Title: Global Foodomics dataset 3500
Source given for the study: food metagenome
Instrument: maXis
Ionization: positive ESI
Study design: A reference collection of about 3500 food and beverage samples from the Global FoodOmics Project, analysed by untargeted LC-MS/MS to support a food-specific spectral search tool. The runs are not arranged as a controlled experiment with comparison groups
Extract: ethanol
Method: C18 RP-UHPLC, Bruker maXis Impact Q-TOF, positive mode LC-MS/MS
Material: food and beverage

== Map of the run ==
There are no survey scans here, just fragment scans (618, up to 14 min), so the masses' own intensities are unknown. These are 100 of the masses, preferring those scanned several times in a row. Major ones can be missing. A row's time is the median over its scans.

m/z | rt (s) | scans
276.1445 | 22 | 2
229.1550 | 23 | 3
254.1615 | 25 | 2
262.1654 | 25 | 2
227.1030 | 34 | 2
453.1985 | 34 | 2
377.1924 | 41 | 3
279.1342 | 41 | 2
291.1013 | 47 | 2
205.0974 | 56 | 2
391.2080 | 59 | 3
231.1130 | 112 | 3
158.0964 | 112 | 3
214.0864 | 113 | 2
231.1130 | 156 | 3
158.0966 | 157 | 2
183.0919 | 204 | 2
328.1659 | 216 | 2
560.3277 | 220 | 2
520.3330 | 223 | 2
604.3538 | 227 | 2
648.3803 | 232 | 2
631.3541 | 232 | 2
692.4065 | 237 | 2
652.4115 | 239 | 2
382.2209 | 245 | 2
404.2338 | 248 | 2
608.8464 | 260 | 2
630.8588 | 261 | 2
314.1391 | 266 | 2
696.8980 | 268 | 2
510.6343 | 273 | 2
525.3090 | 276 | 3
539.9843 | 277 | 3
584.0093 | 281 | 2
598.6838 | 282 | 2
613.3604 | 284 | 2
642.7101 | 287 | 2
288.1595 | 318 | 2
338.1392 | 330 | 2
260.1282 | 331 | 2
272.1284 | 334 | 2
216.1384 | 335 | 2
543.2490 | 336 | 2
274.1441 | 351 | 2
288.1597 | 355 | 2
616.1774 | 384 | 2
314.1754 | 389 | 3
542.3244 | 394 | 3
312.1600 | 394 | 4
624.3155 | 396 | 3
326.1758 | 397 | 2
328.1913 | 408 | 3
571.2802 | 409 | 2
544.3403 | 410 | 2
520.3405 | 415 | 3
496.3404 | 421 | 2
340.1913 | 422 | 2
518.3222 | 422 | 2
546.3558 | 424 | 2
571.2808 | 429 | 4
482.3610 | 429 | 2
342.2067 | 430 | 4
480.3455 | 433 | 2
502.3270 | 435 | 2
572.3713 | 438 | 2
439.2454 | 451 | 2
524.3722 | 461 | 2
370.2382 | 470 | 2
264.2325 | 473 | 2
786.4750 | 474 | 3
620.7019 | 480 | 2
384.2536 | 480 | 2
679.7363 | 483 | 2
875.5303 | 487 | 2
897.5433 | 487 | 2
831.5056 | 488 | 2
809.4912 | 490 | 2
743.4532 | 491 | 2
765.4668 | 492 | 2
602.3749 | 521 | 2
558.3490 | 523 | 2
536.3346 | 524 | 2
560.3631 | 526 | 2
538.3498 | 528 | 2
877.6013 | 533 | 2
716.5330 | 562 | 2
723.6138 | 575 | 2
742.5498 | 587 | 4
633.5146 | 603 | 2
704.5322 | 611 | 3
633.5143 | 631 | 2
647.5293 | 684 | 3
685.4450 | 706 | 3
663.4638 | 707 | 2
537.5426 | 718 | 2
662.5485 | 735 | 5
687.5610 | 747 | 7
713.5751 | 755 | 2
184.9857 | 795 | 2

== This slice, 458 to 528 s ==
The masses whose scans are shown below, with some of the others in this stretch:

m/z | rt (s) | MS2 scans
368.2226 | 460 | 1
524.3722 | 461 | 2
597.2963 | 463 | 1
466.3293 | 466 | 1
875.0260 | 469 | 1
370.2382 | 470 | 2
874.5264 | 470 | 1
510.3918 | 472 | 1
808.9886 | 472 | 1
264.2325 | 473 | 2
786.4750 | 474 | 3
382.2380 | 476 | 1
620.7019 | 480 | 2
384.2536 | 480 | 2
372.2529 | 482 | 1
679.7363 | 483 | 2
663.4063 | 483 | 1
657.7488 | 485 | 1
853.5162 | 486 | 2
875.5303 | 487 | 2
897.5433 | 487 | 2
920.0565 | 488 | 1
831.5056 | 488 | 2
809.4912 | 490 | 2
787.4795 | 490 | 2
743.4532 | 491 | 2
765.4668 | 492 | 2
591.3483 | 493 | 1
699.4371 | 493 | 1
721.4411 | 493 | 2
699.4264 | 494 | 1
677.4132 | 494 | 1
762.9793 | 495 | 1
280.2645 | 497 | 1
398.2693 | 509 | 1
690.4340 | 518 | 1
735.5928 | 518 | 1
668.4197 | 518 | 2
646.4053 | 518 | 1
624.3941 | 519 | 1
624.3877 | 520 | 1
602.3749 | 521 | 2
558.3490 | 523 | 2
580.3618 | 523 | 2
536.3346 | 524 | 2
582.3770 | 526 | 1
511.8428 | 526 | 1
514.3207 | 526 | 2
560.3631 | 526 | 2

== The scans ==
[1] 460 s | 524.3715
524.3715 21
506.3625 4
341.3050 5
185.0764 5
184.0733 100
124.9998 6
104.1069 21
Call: Level 3: LPC 18:0 | C26H54NO7P | [M+H]+. Branching and the place of the chain on the backbone are not determined.
Assigned peaks:
524.3715 precursor
506.3625 C26H53NO6P+ (H2O lost)
341.3050 C21H41O3+
184.0733 C5H15NO4P+
124.9998 C2H6O4P+
104.1069 C5H14NO+

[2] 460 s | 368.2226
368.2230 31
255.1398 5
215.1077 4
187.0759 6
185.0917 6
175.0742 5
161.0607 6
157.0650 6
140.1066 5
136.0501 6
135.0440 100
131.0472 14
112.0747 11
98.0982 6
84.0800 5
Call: Tentative composition C23H30NO3+. The call may need more than this one scan. Estimated probability 0.63.
Assigned peaks:
368.2230 precursor
215.1077 C14H15O2+
187.0759 C12H11O2+
161.0607 C10H9O2+
157.0650 C11H9O+
140.1066 C8H14NO+
135.0440 C8H7O2+
84.0800 C5H10N+

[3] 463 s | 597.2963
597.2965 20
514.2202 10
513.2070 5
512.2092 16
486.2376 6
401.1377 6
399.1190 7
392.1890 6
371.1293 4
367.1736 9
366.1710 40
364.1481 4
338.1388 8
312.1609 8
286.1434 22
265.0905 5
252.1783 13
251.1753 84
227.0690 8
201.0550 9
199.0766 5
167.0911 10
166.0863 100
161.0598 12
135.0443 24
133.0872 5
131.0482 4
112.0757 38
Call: Likely formula C36H40N2O6 ([M+H]+, ion C36H41N2O6+). Estimated probability 0.86.
Assigned peaks:
597.2965 precursor
401.1377 C25H21O5+
366.1710 C22H24NO4+
338.1388 C20H20NO4+
286.1434 C17H20NO3+
251.1753 C14H23N2O2+
201.0550 C12H9O3+
166.0863 C9H12NO2+
161.0598 C10H9O2+
135.0443 C8H7O2+
112.0757 C6H10NO+

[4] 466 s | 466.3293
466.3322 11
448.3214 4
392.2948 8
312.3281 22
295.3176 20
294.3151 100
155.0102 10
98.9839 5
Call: Likely formula C23H48NO6P ([M+H]+, ion C23H49NO6P+). Estimated probability 0.98. Likely class: Glycerophospholipids.
Ranked candidates for C23H48NO6P [M+H]+:
CCCCCCCCC=CCCCCCCCCNCCOP(=O)(O)OCC(O)CO (in silico): 0.09
other: 0.91
Assigned peaks:
466.3322 precursor
294.3151 C20H40N+
155.0102 C3H8O5P+
98.9839 H4O4P+

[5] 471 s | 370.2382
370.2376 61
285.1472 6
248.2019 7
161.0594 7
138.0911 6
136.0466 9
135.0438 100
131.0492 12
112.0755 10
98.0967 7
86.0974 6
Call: Tentatively O=C(C=CCCCCCCC=Cc1ccc2c(c1)OCO2)N1CCCCC1 (C23H31NO3, [M+H]+). Estimated probability 0.59. Likely class: Benzodioxoles.
Ranked candidates for C23H31NO3 [M+H]+:
O=C(C=CCCCCCCC=Cc1ccc2c(c1)OCO2)N1CCCCC1: 0.59
other: 0.41
Assigned peaks:
370.2376 precursor
248.2019 C16H26NO+
161.0594 C10H9O2+
138.0911 C8H12NO+
135.0438 C8H7O2+
131.0492 C9H7O+
112.0755 C6H10NO+
98.0967 C6H12N+
86.0974 C5H12N+

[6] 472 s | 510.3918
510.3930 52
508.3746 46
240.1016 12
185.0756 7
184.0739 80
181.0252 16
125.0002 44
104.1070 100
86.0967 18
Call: Likely formula C26H56NO6P ([M+H]+, ion C26H57NO6P+). Estimated probability 0.98.
Assigned peaks:
510.3930 precursor
184.0739 C5H15NO4P+
181.0252 C5H10O5P+
125.0002 C2H6O4P+
104.1070 C5H14NO+
86.0967 C5H12N+

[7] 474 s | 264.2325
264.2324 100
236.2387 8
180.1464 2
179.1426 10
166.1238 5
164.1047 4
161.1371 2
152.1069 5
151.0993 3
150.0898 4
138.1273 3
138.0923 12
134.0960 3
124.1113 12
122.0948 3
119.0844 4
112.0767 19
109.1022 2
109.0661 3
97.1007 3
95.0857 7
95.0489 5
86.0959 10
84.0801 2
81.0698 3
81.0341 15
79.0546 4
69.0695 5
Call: A weak lead: FA 12:2 amide of piperidine, C17H29NO, [M+H]+. This scan alone may not settle the call. Estimated probability 0.57.
Assigned peaks:
264.2324 precursor
179.1426 C12H19O+ (C5H11N lost)
152.1069 C9H14NO+
151.0993 C9H13NO+•
138.1273 C9H16N+
138.0923 C8H12NO+
134.0960 C9H12N+
124.1113 C8H14N+
112.0767 C6H10NO+
109.1022 C8H13+
97.1007 C7H13+
95.0857 C7H11+
95.0489 C6H7O+
86.0959 C5H12N+
84.0801 C5H10N+
81.0698 C6H9+
81.0341 C5H5O+
79.0546 C6H7+
69.0695 C5H9+

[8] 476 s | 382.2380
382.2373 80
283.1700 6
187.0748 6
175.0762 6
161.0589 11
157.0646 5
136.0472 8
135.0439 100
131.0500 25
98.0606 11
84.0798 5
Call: [M+H]+ of C24H31NO3; a weak lead is O=C(C=CC=CCCCCCCC=Cc1ccc2c(c1)OCO2)N1CCCC1 or something close to it. Estimated probability 0.60. Likely class: Benzodioxoles.
Assigned peaks:
382.2373 precursor
283.1700 C19H23O2+ (C5H9NO lost)
187.0748 C12H11O2+
175.0762 C11H11O2+
161.0589 C10H9O2+
157.0646 C11H9O+
135.0439 C8H7O2+
131.0500 C9H7O+
98.0606 C5H8NO+
84.0798 C5H10N+

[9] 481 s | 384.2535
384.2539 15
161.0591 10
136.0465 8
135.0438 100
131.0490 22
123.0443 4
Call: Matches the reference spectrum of guineensine. Formula C24H33NO3, ion [M+H]+, structure CC(C)CNC(=O)C=CC=CCCCCCCC=Cc1ccc2c(c1)OCO2. The spectrum does not place double bonds or branches.
Assigned peaks:
384.2539 precursor
161.0591 C10H9O2+
135.0438 C8H7O2+
131.0490 C9H7O+
123.0443 C7H7O2+

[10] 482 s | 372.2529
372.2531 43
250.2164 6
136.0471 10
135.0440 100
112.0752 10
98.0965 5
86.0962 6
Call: Composition C23H34NO3+; not identified further. Estimated probability 1.00. Likely class: Benzodioxoles.
Assigned peaks:
372.2531 precursor
250.2164 C16H28NO+
135.0440 C8H7O2+
112.0752 C6H10NO+
98.0965 C6H12N+
86.0962 C5H12N+

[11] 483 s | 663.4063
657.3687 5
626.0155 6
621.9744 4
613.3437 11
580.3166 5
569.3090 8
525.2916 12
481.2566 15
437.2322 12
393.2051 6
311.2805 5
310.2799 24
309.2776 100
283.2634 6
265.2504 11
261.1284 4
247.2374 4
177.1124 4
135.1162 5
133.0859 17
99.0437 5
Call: Tentative composition C33H61NO10P+. What was isolated is the M+1 isotope of that ion.

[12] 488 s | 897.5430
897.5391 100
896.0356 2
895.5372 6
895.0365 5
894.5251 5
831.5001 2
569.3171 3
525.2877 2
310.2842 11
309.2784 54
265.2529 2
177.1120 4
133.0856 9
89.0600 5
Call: By mass alone: 133.0856 C6H13O3+, 89.0600 C4H9O2+. Often a marker: 133.0856 (polyethylene glycol unit); isomers are possible.

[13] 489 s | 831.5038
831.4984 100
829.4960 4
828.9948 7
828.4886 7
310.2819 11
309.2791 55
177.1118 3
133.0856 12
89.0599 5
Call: By mass alone: 133.0856 C6H13O3+, 89.0599 C4H9O2+. Often a marker: 133.0856 (polyethylene glycol unit); isomers are possible.

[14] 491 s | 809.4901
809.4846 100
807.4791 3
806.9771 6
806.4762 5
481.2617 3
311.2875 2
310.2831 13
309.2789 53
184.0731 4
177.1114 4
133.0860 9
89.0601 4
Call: By mass alone: 133.0860 C6H13O3+, 89.0601 C4H9O2+. Often a marker: 133.0860 (polyethylene glycol unit); isomers are possible.

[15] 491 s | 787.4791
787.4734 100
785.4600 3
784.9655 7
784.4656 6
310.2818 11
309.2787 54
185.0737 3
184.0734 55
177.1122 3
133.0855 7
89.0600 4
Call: By mass alone: 133.0855 C6H13O3+, 89.0600 C4H9O2+.

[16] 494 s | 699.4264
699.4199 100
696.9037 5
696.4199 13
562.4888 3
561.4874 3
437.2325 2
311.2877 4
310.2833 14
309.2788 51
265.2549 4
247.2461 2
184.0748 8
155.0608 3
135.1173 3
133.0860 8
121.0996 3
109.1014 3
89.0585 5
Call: By mass alone: 155.0608 C10H7N2+, 135.1173 C10H15+, 133.0860 C6H13O3+, 109.1014 C8H13+.

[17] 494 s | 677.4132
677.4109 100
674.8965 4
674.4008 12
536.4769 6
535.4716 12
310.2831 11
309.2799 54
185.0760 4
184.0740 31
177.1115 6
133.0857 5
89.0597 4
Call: By mass alone: 133.0857 C6H13O3+, 89.0597 C4H9O2+.

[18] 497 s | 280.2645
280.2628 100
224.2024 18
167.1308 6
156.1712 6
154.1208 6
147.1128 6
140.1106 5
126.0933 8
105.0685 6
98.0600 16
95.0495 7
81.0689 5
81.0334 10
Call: Tentative composition C18H34NO+.

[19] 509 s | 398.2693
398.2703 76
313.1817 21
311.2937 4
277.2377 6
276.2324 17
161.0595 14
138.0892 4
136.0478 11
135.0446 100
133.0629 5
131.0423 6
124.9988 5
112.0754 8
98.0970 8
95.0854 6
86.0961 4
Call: [M+H]+ of C25H35NO3; a weak lead is O=C(C=CCCCCCCCCC=Cc1ccc2c(c1)OCO2)N1CCCCC1 or something close to it. Estimated probability 0.54. Likely class: Benzodioxoles.
Assigned peaks:
398.2703 precursor
276.2324 C18H30NO+
161.0595 C10H9O2+
135.0446 C8H7O2+
112.0754 C6H10NO+
98.0970 C6H12N+
95.0854 C7H11+
86.0961 C5H12N+

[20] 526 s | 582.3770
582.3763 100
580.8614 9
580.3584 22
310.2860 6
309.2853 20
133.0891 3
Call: Composition C28H57NO9P+; not identified further. This scan alone may not settle the call.

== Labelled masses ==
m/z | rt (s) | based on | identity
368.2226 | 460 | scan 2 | tentatively C23H30NO3+
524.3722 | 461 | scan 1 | LPC 18:0, C26H54NO7P [M+H]+
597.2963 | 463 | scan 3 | probably C36H40N2O6 [M+H]+
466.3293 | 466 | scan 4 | probably C23H48NO6P [M+H]+
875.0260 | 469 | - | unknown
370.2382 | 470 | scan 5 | tentatively O=C(C=CCCCCCCC=Cc1ccc2c(c1)OCO2)N1CCCCC1, C23H31NO3 [M+H]+
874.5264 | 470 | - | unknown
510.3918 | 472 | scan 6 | probably C26H56NO6P [M+H]+
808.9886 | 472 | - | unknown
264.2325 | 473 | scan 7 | tentatively FA 12:2 amide of piperidine, C17H29NO [M+H]+
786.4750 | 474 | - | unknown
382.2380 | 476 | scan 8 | tentatively O=C(C=CC=CCCCCCCC=Cc1ccc2c(c1)OCO2)N1CCCC1 or an isomer, C24H31NO3 [M+H]+
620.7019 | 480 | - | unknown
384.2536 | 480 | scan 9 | putatively guineensine or an isomer, C24H33NO3 [M+H]+
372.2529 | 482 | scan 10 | C23H34NO3+
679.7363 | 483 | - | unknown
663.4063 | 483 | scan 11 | perhaps an isotope peak of C33H61NO10P+
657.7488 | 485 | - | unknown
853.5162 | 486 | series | probably a PEG-type polymer or detergent, one of a series 44.026 Da apart in neutral mass
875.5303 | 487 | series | probably a PEG-type polymer or detergent, one of a series 44.026 Da apart in neutral mass
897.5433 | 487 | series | probably a PEG-type polymer or detergent, one of a series 44.026 Da apart in neutral mass
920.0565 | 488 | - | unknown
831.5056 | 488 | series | probably a PEG-type polymer or detergent, one of a series 44.026 Da apart in neutral mass
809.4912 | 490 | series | probably a PEG-type polymer or detergent, one of a series 44.026 Da apart in neutral mass
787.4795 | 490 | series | probably a PEG-type polymer or detergent, one of a series 44.026 Da apart in neutral mass
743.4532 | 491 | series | probably a PEG-type polymer or detergent, one of a series 44.026 Da apart in neutral mass
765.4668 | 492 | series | probably a PEG-type polymer or detergent, one of a series 44.026 Da apart in neutral mass
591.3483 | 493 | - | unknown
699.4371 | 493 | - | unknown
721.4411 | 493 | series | probably a PEG-type polymer or detergent, one of a series 44.026 Da apart in neutral mass
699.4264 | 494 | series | probably a PEG-type polymer or detergent, one of a series 44.026 Da apart in neutral mass
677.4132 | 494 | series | probably a PEG-type polymer or detergent, one of a series 44.026 Da apart in neutral mass
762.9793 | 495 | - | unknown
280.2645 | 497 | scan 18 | tentatively C18H34NO+
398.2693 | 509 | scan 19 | tentatively O=C(C=CCCCCCCCCC=Cc1ccc2c(c1)OCO2)N1CCCCC1 or an isomer, C25H35NO3 [M+H]+
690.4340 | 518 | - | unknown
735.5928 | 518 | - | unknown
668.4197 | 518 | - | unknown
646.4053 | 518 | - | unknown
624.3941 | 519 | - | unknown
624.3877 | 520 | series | probably a PEG-type polymer or detergent, one of a series 44.026 Da apart in neutral mass
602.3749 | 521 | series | probably a PEG-type polymer or detergent, one of a series 44.026 Da apart in neutral mass
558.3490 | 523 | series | probably a PEG-type polymer or detergent, one of a series 44.026 Da apart in neutral mass
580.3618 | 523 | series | probably a PEG-type polymer or detergent, one of a series 44.026 Da apart in neutral mass
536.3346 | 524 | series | probably a PEG-type polymer or detergent, one of a series 44.026 Da apart in neutral mass
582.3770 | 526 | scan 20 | probably C28H57NO9P+, in a PEG-type series, so probably a contaminant
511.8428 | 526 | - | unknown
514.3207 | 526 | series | probably a PEG-type polymer or detergent, one of a series 44.026 Da apart in neutral mass
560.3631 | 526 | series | probably a PEG-type polymer or detergent, one of a series 44.026 Da apart in neutral mass